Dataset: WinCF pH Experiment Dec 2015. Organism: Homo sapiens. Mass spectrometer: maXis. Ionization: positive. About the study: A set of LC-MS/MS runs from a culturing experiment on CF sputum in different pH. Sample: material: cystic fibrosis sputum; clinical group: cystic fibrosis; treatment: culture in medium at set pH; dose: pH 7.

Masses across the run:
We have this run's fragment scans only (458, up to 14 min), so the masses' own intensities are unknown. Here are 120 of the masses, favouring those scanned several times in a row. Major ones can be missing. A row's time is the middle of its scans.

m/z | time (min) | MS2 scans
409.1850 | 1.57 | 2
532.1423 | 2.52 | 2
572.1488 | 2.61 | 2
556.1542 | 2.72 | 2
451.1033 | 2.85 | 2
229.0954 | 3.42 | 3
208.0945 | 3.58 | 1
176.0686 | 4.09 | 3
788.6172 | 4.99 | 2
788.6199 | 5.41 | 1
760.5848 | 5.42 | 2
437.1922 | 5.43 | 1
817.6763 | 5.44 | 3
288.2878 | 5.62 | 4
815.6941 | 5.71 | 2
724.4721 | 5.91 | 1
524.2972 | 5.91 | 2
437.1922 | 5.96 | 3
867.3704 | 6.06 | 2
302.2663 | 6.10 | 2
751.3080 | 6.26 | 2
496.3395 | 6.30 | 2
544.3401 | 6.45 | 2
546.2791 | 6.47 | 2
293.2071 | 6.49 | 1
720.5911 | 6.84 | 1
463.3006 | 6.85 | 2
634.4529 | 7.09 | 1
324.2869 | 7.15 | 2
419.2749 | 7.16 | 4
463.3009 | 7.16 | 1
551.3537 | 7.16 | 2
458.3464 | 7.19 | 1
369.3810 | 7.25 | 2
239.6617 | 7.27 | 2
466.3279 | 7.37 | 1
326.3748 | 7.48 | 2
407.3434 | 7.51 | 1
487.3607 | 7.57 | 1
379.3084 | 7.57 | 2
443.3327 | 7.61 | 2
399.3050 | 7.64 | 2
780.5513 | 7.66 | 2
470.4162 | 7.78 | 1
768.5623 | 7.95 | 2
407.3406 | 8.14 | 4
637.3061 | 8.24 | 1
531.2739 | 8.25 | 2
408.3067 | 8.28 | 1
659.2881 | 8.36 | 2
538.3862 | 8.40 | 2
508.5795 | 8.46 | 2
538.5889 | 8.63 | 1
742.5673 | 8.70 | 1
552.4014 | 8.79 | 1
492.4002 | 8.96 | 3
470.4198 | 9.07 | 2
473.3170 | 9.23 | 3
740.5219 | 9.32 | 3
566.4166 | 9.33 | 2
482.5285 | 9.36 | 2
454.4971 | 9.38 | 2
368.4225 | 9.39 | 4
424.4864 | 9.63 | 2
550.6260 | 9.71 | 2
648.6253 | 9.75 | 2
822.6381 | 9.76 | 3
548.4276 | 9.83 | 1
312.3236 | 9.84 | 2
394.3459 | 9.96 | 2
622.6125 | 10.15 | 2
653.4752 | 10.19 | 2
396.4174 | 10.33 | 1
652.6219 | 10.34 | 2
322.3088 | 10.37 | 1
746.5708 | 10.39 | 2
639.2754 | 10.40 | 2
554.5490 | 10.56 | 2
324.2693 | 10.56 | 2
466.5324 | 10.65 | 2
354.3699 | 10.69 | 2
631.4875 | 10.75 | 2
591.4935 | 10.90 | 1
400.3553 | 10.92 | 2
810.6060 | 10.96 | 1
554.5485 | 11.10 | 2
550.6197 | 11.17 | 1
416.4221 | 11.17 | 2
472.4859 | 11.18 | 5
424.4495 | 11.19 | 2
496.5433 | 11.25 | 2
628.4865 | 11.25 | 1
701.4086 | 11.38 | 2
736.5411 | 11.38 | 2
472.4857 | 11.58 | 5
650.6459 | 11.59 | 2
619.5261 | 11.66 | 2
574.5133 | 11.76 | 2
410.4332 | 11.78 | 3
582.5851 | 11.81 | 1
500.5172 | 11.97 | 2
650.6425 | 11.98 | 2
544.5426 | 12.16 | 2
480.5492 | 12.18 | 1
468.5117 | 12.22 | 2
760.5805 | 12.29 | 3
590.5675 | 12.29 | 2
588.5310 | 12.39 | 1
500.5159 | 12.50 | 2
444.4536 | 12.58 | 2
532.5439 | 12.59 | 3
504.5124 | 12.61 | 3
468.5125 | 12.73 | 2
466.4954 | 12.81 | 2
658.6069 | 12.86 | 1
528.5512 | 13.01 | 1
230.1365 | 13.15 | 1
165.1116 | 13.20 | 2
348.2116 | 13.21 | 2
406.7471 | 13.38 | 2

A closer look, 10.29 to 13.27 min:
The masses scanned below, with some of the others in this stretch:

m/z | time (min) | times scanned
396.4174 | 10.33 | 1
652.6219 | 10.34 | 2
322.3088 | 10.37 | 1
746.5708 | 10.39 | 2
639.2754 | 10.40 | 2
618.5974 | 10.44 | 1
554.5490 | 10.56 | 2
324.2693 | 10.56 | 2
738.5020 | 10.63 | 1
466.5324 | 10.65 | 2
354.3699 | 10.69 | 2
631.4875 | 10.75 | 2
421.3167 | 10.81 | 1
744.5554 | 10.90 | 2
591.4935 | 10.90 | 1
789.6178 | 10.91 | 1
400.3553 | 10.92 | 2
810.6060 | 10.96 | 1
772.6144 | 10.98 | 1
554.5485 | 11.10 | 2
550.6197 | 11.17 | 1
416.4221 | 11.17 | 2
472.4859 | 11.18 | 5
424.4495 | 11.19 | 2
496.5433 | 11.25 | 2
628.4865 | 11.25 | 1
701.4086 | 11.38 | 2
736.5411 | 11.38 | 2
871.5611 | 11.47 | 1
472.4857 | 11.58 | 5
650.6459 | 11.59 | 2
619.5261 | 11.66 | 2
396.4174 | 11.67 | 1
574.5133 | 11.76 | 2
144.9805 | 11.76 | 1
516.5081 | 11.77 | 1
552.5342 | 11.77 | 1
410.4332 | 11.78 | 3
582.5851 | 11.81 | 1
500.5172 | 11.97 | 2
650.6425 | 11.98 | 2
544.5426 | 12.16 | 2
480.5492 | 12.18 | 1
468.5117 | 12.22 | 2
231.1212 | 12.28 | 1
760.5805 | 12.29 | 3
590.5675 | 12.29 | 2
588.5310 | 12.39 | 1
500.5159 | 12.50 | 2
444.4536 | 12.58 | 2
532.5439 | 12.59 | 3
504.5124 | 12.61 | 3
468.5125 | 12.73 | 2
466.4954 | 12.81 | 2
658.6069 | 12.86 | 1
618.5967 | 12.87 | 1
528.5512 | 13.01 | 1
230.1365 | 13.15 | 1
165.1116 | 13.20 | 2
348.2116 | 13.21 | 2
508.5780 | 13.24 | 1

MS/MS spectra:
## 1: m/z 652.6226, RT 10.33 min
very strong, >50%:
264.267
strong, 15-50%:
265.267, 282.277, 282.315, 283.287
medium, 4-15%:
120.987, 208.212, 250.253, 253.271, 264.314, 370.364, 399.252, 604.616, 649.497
Likely the lipid Cer 41:1;O3 (C41H81NO4, [M+H]+). Estimated probability 0.74.
Assigned peaks:
- 370.364: C23H48NO2+
- 282.315: C19H40N+
- 282.277: C18H36NO+
- 264.267: C18H34N+
- 250.253: C17H32N+

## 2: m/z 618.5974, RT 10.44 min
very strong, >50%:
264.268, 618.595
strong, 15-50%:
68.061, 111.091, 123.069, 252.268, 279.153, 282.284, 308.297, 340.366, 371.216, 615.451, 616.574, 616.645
Low-mass fragments fit 111.091 C6H11N2+.

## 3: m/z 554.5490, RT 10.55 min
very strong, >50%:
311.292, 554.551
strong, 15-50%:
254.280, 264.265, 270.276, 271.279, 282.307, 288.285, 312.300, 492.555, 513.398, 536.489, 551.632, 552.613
Tentative composition C35H72NO3+. This scan alone may not settle the call. Some main peaks are unassigned, so the spectrum may be mixed.

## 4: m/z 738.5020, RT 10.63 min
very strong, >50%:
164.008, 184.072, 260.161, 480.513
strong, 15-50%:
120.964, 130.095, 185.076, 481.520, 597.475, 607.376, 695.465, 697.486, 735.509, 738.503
Tentative composition C41H73NO8P+. Estimated probability 0.66. Likely class: Glycerophospholipids.
Assigned peaks:
- 738.503: C41H73NO8P+ (precursor)
- 695.465: C39H68O8P+
- 607.376: C34H56O7P+
- 480.513: C32H66NO+

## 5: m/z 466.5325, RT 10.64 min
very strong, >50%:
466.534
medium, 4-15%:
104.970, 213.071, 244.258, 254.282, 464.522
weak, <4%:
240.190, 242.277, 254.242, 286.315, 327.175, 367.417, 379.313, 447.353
Tentative composition C32H68N+.

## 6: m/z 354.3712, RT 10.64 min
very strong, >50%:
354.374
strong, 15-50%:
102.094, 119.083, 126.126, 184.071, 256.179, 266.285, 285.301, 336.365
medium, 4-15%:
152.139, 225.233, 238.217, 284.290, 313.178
Low-mass fragments fit 126.126 C8H16N+.

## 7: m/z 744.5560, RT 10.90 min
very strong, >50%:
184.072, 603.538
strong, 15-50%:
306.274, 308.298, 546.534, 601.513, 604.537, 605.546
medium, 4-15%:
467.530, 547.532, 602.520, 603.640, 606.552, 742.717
Losses from the precursor: C2H8NO4P to 603.538.

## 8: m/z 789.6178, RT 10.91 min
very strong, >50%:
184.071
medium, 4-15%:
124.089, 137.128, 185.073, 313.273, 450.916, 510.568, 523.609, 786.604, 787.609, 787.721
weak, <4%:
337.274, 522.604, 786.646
Tentative composition C44H87NO8P+. The selected precursor is its M+1 isotope peak.

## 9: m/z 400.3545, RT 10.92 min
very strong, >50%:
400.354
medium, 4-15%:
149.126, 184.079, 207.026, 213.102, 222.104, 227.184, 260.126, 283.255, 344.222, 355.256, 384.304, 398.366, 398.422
Tentative composition C27H46NO+. This scan alone may not settle the call.

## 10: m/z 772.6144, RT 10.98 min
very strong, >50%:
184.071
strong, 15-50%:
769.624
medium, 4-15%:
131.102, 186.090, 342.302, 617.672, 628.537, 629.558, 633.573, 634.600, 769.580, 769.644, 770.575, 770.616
Lipid: PC O-36:2 (C44H86NO7P, [M+H]+). Only the total of carbons and double bonds is known.
Assigned peaks:
- 629.558: C38H78O4P+
- 628.537: C37H75NO4P+
- 186.090: C12H12NO+

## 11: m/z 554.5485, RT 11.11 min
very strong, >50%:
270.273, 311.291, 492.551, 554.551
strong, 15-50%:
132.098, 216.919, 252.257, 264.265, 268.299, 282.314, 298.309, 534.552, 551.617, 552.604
No confident match or formula.

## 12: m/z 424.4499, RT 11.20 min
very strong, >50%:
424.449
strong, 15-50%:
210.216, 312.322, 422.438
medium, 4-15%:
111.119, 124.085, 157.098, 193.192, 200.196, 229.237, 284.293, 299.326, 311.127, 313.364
Tentative composition C28H58NO+. This scan alone may not settle the call. Some main peaks are unassigned, so the spectrum may be mixed.

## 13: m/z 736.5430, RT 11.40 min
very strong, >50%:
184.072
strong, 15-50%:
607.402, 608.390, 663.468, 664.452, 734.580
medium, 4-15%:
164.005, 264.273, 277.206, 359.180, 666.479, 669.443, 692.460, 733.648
Tentative composition C39H79NO9P+. Estimated probability 0.64. Likely class: Glycerophospholipids.
Assigned peaks:
- 664.452: C34H67NO9P+
- 608.390: C30H59NO9P+

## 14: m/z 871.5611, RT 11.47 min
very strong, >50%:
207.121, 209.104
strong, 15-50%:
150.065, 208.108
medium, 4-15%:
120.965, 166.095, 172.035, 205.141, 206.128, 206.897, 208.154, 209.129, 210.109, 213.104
No confident match or formula.

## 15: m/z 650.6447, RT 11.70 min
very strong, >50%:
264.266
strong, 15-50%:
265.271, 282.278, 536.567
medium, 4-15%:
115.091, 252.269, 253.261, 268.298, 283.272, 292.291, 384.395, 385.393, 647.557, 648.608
Tentatively the lipid Cer 42:1;O2 (C42H83NO3, [M+H]+). Estimated probability 0.57.
Assigned peaks:
- 282.278: C18H36NO+
- 268.298: C18H38N+
- 264.266: C18H34N+
- 252.269: C17H34N+

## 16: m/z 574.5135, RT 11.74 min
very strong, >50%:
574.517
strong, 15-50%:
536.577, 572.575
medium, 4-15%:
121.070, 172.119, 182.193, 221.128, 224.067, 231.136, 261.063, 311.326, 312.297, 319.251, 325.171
Tentative composition C35H69NNaO3+. This ion alone may not settle the call.

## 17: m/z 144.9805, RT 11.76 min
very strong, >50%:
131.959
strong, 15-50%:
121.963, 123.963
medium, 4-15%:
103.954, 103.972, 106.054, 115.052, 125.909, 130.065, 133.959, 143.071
Likely inorganic or metal-containing ion. Estimated probability 0.80.

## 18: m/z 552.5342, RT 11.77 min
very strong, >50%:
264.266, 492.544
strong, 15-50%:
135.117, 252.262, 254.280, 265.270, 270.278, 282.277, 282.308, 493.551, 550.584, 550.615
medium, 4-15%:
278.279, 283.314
Level 3: Cer 18:1;O2/17:0 | C35H69NO3 | [M+H]+.
Assigned peaks:
- 282.277: C18H36NO+
- 270.278: C17H36NO+
- 264.266: C18H34N+
- 135.117: C10H15+

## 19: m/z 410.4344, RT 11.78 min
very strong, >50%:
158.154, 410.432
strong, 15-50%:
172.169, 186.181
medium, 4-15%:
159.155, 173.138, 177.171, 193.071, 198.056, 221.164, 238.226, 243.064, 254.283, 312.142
Tentative composition C27H56NO+.

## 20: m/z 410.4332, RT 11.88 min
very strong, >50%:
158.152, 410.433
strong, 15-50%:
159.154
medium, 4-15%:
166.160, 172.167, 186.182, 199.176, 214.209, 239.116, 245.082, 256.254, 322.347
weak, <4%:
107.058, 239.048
Tentative composition C27H56NO+. This scan alone may not settle the call.

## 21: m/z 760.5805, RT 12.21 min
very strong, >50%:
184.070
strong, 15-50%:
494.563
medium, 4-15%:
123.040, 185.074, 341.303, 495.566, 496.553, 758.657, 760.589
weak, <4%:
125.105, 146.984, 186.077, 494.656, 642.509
Tentative composition C42H83NO8P+. This scan alone may not settle the call.

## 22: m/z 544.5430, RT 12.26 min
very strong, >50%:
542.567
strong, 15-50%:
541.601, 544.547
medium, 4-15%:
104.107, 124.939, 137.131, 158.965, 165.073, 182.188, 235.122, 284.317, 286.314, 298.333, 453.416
Low-mass fragments fit 104.107 C5H14NO+.

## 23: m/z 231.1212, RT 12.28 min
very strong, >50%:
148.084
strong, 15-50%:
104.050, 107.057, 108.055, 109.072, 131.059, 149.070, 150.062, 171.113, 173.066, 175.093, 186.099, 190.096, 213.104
Tentative composition C12H15N4O+. This spectrum alone may not be enough to confirm it. Some main peaks are unassigned, so the spectrum may be mixed.

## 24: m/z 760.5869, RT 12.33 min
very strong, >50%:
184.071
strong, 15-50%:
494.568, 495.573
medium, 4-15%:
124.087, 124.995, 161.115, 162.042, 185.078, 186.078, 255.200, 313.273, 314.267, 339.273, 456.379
Tentatively the lipid PC 34:1 (C42H82NO8P, [M+H]+). This scan alone may not settle the call. Estimated probability 0.66.
Assigned peaks:
- 494.568: C34H72N+
- 314.267: C18H36NO3+
- 313.273: C19H37O3+

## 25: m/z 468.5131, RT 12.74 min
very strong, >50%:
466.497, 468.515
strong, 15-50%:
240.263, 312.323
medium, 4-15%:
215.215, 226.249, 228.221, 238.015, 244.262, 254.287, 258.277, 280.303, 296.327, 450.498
Tentative composition C31H66NO+. This scan alone may not settle the call.

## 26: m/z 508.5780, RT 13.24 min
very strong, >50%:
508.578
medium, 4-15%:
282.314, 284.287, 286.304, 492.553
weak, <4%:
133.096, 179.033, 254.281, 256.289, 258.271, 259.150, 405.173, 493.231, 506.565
Tentative composition C35H74N+.

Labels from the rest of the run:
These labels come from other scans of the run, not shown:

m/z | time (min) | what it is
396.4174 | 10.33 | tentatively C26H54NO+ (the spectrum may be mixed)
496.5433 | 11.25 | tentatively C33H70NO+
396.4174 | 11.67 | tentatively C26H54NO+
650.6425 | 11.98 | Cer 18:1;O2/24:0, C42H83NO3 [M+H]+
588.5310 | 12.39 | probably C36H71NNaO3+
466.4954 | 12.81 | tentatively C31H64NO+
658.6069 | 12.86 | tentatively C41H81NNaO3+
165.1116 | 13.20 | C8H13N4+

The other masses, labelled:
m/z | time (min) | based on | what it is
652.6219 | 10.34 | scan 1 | likely Cer 41:1;O3, C41H81NO4 [M+H]+
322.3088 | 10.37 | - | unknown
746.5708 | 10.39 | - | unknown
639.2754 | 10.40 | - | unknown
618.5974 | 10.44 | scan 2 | unknown
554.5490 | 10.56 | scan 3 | tentatively C35H72NO3+ (the spectrum may be mixed)
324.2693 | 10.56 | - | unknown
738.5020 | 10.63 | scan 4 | tentatively C41H73NO8P+
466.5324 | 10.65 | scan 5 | tentatively C32H68N+
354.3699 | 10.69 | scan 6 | unknown
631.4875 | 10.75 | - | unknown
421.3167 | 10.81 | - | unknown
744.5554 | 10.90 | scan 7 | unknown
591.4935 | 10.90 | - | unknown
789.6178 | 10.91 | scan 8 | perhaps an isotope peak of C44H87NO8P+
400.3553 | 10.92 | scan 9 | tentatively C27H46NO+
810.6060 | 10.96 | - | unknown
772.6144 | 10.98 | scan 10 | PC O-36:2, C44H86NO7P [M+H]+
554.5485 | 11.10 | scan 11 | unknown
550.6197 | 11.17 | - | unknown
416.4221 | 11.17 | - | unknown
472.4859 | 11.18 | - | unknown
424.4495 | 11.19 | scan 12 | tentatively C28H58NO+ (the spectrum may be mixed)
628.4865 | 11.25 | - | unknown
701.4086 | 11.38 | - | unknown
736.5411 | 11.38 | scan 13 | tentatively C39H79NO9P+
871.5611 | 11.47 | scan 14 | unknown
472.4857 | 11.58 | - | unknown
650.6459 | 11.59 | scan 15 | tentatively Cer 42:1;O2, C42H83NO3 [M+H]+
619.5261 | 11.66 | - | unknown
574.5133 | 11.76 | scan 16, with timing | probably [M+Na]+ of the molecule that gives 552.5342 (Cer 18:1;O2/17:0)
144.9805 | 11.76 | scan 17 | probably an inorganic or metal-containing ion
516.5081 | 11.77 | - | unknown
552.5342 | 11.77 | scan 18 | Cer 18:1;O2/17:0, C35H69NO3 [M+H]+
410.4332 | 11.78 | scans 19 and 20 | tentatively C27H56NO+
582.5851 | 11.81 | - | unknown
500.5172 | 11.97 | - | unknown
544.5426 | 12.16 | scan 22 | unknown
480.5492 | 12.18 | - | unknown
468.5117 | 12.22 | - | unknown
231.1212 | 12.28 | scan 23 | tentatively C12H15N4O+ (the spectrum may be mixed)
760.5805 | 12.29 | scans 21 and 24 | tentatively PC 34:1, C42H82NO8P [M+H]+
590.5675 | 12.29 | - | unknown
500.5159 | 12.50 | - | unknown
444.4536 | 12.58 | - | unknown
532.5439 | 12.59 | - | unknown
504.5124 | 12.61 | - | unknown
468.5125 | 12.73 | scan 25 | tentatively C31H66NO+
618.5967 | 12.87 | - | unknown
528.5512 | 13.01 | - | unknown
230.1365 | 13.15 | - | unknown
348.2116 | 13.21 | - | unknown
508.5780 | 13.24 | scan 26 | tentatively C35H74N+

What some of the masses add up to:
- At 11.77 min, 2 masses probably come from one molecule, Cer 18:1;O2/17:0 (C35H69NO3): 552.5342 [M+H]+ and 574.5133 [M+Na]+.